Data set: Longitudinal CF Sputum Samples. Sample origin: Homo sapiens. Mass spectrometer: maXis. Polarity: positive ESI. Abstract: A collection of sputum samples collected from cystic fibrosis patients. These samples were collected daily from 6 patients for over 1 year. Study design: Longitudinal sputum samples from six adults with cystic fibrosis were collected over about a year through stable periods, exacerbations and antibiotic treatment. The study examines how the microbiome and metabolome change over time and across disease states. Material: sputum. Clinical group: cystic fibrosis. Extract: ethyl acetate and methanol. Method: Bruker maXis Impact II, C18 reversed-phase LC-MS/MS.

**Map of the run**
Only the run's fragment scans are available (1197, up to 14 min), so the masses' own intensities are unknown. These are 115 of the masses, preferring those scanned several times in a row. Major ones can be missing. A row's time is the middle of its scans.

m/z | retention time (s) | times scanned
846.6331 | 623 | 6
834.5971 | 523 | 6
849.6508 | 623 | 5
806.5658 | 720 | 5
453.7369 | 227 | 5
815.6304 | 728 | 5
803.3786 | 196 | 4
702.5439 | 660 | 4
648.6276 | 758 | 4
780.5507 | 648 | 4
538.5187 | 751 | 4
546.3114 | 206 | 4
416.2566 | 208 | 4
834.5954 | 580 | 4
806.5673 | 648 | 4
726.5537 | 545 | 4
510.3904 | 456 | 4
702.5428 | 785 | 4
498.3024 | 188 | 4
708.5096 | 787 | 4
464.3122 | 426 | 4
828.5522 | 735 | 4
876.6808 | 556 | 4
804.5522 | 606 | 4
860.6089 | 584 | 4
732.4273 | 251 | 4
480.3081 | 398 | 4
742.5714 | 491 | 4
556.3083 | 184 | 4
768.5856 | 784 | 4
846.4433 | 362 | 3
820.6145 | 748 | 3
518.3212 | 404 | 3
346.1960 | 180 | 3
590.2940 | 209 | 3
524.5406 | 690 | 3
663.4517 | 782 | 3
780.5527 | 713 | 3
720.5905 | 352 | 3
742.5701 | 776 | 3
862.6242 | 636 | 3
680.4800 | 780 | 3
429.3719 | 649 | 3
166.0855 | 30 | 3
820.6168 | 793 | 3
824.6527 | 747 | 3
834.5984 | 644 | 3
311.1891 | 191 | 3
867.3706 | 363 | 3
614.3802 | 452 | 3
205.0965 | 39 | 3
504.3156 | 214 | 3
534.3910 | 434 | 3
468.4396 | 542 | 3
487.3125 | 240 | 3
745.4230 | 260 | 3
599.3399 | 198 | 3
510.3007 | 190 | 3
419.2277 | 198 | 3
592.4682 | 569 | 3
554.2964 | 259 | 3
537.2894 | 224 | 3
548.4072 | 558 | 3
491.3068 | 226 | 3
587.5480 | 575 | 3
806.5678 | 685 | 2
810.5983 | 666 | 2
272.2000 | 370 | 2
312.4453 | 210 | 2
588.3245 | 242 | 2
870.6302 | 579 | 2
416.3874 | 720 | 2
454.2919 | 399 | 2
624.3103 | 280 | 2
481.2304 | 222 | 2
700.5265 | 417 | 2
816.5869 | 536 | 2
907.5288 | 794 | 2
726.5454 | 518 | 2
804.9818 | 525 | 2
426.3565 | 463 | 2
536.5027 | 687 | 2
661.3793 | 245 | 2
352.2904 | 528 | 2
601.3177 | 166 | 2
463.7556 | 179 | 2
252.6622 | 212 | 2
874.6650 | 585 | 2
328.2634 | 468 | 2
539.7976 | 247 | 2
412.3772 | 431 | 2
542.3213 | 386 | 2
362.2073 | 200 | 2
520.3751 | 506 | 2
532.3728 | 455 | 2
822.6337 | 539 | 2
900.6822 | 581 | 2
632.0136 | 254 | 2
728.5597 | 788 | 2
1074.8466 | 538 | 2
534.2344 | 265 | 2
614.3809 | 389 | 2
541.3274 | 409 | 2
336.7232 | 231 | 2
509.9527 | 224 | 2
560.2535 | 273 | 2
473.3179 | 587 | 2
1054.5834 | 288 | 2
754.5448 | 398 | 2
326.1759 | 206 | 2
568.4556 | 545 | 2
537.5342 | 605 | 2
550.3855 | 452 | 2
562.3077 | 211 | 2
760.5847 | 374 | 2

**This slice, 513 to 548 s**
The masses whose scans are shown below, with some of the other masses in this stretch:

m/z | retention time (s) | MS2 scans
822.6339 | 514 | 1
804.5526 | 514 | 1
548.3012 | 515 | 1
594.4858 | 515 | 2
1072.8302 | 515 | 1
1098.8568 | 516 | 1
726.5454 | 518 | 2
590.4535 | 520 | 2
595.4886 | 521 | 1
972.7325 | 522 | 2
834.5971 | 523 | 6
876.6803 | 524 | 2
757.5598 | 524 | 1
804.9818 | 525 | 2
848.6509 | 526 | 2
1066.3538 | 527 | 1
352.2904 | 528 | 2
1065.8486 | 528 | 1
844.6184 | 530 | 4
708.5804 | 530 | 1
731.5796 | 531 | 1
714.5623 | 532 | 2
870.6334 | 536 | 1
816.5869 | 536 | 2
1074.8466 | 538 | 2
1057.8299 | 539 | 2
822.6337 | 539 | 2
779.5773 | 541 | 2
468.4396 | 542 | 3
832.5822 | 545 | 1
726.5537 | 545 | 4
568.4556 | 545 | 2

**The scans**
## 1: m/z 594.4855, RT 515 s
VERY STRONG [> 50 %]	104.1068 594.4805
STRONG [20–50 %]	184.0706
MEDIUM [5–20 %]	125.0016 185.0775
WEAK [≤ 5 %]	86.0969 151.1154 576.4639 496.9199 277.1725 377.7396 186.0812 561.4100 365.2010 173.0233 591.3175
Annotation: C32H69NO6P+; most likely C32H68NO6P as [M+H]+. No structure assigned. Confidence 0.78. Class: Glycerophospholipids. This scan alone may not settle the call.
Assigned peaks: 86.0969 C5H12N+; 104.1068 C5H14NO+

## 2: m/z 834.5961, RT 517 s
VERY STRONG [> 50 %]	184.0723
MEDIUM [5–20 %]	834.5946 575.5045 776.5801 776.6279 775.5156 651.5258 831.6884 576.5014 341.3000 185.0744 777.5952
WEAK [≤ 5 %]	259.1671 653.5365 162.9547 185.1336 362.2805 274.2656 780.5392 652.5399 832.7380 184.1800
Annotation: A weak lead: PC 40:6, C48H84NO8P, [M+H]+. Confidence 0.58.
Assigned peaks: 259.1671 C17H23O2+; 575.5045 C40H65NO+•; 834.5946 C48H85NO8P+ (precursor)

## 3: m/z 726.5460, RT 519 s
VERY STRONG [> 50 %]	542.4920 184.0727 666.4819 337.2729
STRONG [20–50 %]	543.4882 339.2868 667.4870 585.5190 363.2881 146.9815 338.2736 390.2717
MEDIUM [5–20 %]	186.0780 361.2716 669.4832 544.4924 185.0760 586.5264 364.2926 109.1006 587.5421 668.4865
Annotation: Ion formula probably C41H77NO7P+. This scan alone may not settle the call. Confidence 0.78.
Assigned peaks: 109.1006 C8H13+; 337.2729 C21H37O3+; 339.2868 C21H39O3+; 361.2716 C23H37O3+; 363.2881 C23H39O3+; 542.4920 C36H64NO2+; 585.5190 C39H69O3+; 586.5264 C39H70O3+•; 666.4819 C38H69NO6P+; 669.4832 C38H70O7P+

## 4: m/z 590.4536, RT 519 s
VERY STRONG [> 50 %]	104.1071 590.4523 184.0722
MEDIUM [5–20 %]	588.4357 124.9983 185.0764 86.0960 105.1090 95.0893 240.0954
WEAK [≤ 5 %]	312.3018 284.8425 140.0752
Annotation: A weak lead: LPC O-24:2, C32H64NO6P, [M+H]+. Confidence 0.52.
Assigned peaks: 86.0960 C5H12N+; 104.1071 C5H14NO+; 124.9983 C2H6O4P+; 590.4523 C32H65NO6P+ (precursor)

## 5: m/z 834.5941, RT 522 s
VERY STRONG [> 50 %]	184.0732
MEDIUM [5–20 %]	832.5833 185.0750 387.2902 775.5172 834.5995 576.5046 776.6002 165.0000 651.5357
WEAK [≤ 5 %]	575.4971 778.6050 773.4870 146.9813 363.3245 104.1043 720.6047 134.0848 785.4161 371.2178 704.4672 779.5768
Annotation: Likely the lipid PC 40:6 (C48H84NO8P, [M+H]+). This scan alone may not settle the call. Confidence 0.82.
Assigned peaks: 387.2902 C28H37N+•; 778.6050 C46H85NO6P+; 834.5995 C48H85NO8P+ (precursor)

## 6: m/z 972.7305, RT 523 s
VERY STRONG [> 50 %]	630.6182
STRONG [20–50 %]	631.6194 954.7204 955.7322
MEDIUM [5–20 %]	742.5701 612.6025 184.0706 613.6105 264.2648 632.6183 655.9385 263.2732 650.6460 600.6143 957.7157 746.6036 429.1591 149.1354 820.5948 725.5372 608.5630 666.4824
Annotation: Likely the lipid Hex2Cer 42:2;O2 (C54H101NO13, [M+H]+). Confidence 0.81.
Assigned peaks: 263.2732 C19H35+; 429.1591 C16H29O13+; 613.6105 C39H81O4+; 630.6182 C42H80NO2+; 725.5372 C38H77O12+; 954.7204 C54H100NO12+; 955.7322 C54H101NO12+•

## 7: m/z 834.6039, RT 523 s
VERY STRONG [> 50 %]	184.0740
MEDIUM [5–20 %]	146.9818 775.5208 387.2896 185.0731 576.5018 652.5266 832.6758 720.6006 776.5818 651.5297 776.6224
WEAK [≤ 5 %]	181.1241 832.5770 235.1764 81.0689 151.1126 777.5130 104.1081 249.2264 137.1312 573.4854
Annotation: C48H85NO8P+; most likely C48H84NO8P as [M+H]+. No structure assigned. This scan alone may not settle the call. Confidence 0.84.
Assigned peaks: 720.6006 C44H83NO4P+; 775.5208 C45H76O8P+

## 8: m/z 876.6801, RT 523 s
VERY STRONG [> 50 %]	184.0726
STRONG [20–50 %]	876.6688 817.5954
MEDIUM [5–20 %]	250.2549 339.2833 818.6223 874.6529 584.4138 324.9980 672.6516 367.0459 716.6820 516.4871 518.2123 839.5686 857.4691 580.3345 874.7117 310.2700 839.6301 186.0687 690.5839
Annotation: C52H95NO7P+; most likely C52H94NO7P as [M+H]+. No structure assigned. Confidence 0.74. Class: Glycerophospholipids.
Assigned peaks: 580.3345 C31H51NO7P+

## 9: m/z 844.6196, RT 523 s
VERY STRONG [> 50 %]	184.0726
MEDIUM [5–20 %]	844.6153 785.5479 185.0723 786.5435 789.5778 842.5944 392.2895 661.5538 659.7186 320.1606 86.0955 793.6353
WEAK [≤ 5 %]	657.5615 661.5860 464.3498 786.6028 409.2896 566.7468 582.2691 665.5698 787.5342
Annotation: Ion formula probably C50H87NO7P+. Confidence 0.64.
Assigned peaks: 86.0955 C5H12N+; 320.1606 C14H27NO5P+; 392.2895 C20H43NO4P+; 661.5538 C45H73O3+; 785.5479 C47H78O7P+; 786.5435 C46H77NO7P+; 789.5778 C47H82O7P+; 844.6153 C50H87NO7P+ (precursor)

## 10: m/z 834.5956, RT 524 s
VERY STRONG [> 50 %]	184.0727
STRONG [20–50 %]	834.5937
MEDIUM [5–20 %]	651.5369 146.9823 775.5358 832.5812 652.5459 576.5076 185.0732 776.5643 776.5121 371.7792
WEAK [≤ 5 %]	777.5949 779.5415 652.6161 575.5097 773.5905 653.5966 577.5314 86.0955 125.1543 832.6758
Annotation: A weak lead: PC 40:6, C48H84NO8P, [M+H]+. Confidence 0.56.
Assigned peaks: 86.0955 C5H12N+; 576.5076 C33H71NO4P+; 651.5369 C46H69NO+•; 834.5937 C48H85NO8P+ (precursor)

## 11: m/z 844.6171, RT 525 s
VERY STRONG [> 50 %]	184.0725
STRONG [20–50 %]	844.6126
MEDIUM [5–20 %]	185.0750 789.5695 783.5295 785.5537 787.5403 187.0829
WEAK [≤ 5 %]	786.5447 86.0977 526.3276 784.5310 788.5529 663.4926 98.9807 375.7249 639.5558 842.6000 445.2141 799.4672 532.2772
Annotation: Ion formula probably C48H88NNaO7P+. This ion alone may not settle the call. Confidence 0.75.
Assigned peaks: 526.3276 C28H49NO6P+; 788.5529 C44H80NNaO7P+; 789.5695 C45H83NaO7P+; 844.6126 C48H88NNaO7P+ (precursor)

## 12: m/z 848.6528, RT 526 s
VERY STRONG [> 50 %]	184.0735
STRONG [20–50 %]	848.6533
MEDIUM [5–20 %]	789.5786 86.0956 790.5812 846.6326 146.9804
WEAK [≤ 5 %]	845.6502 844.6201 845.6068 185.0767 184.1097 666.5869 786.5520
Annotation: Ion formula probably C50H91NO7P+. This scan alone may not settle the call.

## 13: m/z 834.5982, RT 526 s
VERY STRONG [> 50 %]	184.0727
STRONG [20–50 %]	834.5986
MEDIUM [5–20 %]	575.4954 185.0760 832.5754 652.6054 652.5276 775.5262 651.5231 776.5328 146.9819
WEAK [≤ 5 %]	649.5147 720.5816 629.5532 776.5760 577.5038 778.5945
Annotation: C48H85NO8P+; most likely C48H84NO8P as [M+H]+. No structure assigned. Confidence 0.97.
Assigned peaks: 775.5262 C45H76O8P+; 834.5986 C48H85NO8P+ (precursor)

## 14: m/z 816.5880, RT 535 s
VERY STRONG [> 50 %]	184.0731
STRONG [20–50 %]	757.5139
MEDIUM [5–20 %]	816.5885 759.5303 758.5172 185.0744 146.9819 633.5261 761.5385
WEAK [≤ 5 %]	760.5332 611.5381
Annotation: Ion formula probably C46H84NNaO7P+. Confidence 0.66.
Assigned peaks: 146.9819 C2H5NaO4P+; 611.5381 C41H71O3+; 757.5139 C43H75NaO7P+; 761.5385 C43H79NaO7P+; 816.5885 C46H84NNaO7P+ (precursor)

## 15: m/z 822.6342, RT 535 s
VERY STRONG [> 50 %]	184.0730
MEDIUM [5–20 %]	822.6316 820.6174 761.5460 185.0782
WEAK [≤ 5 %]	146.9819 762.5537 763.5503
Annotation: Likely the lipid PC O-40:5 (C48H88NO7P, [M+H]+). This scan alone may not settle the call. Confidence 0.71.

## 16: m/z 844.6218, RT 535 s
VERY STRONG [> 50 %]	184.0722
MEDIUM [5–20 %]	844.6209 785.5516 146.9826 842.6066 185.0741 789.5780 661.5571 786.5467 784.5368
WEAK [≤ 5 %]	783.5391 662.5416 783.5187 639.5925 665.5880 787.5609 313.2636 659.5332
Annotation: Ion formula probably C48H88NNaO7P+. Confidence 0.52.
Assigned peaks: 146.9826 C4H4O4P+; 789.5780 C47H82O7P+; 844.6209 C48H88NNaO7P+ (precursor)

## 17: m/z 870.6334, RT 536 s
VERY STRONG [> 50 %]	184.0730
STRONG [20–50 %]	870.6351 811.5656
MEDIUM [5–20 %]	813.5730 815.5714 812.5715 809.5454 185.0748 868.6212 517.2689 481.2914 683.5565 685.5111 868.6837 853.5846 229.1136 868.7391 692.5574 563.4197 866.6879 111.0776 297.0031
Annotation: Ion formula probably C52H89NO7P+. Confidence 0.74. Class: Glycerophospholipids.
Assigned peaks: 517.2689 C29H42O6P+; 563.4197 C34H60O4P+; 685.5111 C39H74O7P+; 812.5715 C49H81O7P+•; 813.5730 C49H82O7P+; 870.6351 C52H89NO7P+ (precursor)

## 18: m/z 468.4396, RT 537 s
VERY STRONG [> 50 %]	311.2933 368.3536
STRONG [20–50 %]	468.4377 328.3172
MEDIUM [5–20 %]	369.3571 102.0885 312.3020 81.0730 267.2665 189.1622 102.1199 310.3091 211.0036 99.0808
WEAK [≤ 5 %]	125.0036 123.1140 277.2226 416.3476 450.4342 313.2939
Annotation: The ion is C29H58NO3+. This scan alone may not settle the call.

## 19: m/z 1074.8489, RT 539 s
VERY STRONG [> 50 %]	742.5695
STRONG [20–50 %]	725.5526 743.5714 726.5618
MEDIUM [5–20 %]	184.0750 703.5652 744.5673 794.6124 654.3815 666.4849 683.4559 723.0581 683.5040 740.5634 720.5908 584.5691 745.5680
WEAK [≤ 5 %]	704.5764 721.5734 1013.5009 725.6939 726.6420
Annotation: Ion formula probably C71H112NO6+.

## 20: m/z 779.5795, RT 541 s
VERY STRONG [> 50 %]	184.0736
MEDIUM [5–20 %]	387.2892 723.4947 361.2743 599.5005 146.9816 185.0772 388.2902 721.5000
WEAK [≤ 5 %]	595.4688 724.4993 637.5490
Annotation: Ion formula probably C45H81NO7P+. The selected precursor is its M+1 isotope peak.

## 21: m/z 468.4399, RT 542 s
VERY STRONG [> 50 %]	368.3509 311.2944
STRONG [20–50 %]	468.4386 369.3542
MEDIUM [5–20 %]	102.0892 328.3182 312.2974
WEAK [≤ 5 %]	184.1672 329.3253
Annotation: Tentatively CCCCCCCCCCCCCCCCCC(=O)OCCN1C(C)(C)CC(O)CC1(C)C or a related isomer (C29H57NO3, [M+H]+). Confidence 0.70. Class: Fatty Acyls. This scan alone may not settle the call.
Assigned peaks: 311.2944 C20H39O2+; 328.3182 C20H42NO2+; 368.3509 C23H46NO2+; 468.4386 C29H58NO3+ (precursor)

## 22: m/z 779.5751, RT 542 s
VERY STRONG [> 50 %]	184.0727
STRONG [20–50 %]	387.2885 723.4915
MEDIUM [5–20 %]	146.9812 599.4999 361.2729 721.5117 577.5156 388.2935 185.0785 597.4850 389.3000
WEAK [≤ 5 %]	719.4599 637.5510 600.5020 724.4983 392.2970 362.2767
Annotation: Ion formula probably C45H81NO7P+.

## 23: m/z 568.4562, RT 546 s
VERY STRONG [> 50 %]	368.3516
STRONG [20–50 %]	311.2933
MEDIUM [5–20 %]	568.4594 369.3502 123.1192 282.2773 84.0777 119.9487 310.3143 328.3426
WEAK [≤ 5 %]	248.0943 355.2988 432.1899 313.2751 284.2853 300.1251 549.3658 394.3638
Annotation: C33H62NO6+; most likely C33H61NO6 as [M+H]+. No structure assigned. This scan alone may not settle the call. Confidence 0.82.
Chance of each structure for C33H61NO6 [M+H]+: CCCCCCCCCCCCCCCCCC(=O)OCCN1C(C)(C)CC(OC(=O)CCC(=O)O)CC1(C)C (in silico): 18%; none of these: 82%
Assigned peaks: 282.2773 C18H36NO+; 311.2933 C20H39O2+; 368.3516 C23H46NO2+; 568.4594 C33H62NO6+ (precursor)

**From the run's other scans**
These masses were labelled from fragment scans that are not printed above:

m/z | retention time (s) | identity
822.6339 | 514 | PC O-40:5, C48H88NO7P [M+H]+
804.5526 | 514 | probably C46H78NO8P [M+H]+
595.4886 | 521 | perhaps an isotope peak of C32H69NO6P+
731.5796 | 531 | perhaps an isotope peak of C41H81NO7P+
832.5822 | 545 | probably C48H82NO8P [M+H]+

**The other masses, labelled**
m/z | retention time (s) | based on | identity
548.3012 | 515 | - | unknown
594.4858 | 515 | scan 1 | probably C32H68NO6P [M+H]+
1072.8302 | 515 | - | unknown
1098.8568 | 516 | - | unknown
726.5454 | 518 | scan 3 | tentatively C41H77NO7P+
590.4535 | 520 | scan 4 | tentatively LPC O-24:2, C32H64NO6P [M+H]+
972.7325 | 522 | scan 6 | likely Hex2Cer 42:2;O2, C54H101NO13 [M+H]+
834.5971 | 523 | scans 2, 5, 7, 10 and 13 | likely PC 40:6, C48H84NO8P [M+H]+
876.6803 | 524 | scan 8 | probably C52H94NO7P [M+H]+
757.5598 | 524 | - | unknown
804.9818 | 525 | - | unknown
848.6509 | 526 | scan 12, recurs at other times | tentatively C50H91NO7P+ (perhaps background, or a peak's tail)
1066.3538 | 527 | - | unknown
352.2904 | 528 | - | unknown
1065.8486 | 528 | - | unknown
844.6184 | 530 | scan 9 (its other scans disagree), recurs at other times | tentatively C50H87NO7P+ (perhaps background, or a peak's tail)
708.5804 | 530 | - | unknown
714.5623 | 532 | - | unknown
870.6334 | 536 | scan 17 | tentatively C52H89NO7P+
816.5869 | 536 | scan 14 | tentatively C46H84NNaO7P+
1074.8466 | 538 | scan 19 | tentatively C71H112NO6+
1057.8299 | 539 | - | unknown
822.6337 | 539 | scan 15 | likely PC O-40:5, C48H88NO7P [M+H]+
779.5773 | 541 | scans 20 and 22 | perhaps an isotope peak of C45H81NO7P+
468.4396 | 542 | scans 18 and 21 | tentatively CCCCCCCCCCCCCCCCCC(=O)OCCN1C(C)(C)CC(O)CC1(C)C or an isomer, C29H57NO3 [M+H]+, usually a lab contaminant
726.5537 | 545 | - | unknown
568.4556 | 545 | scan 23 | probably C33H61NO6 [M+H]+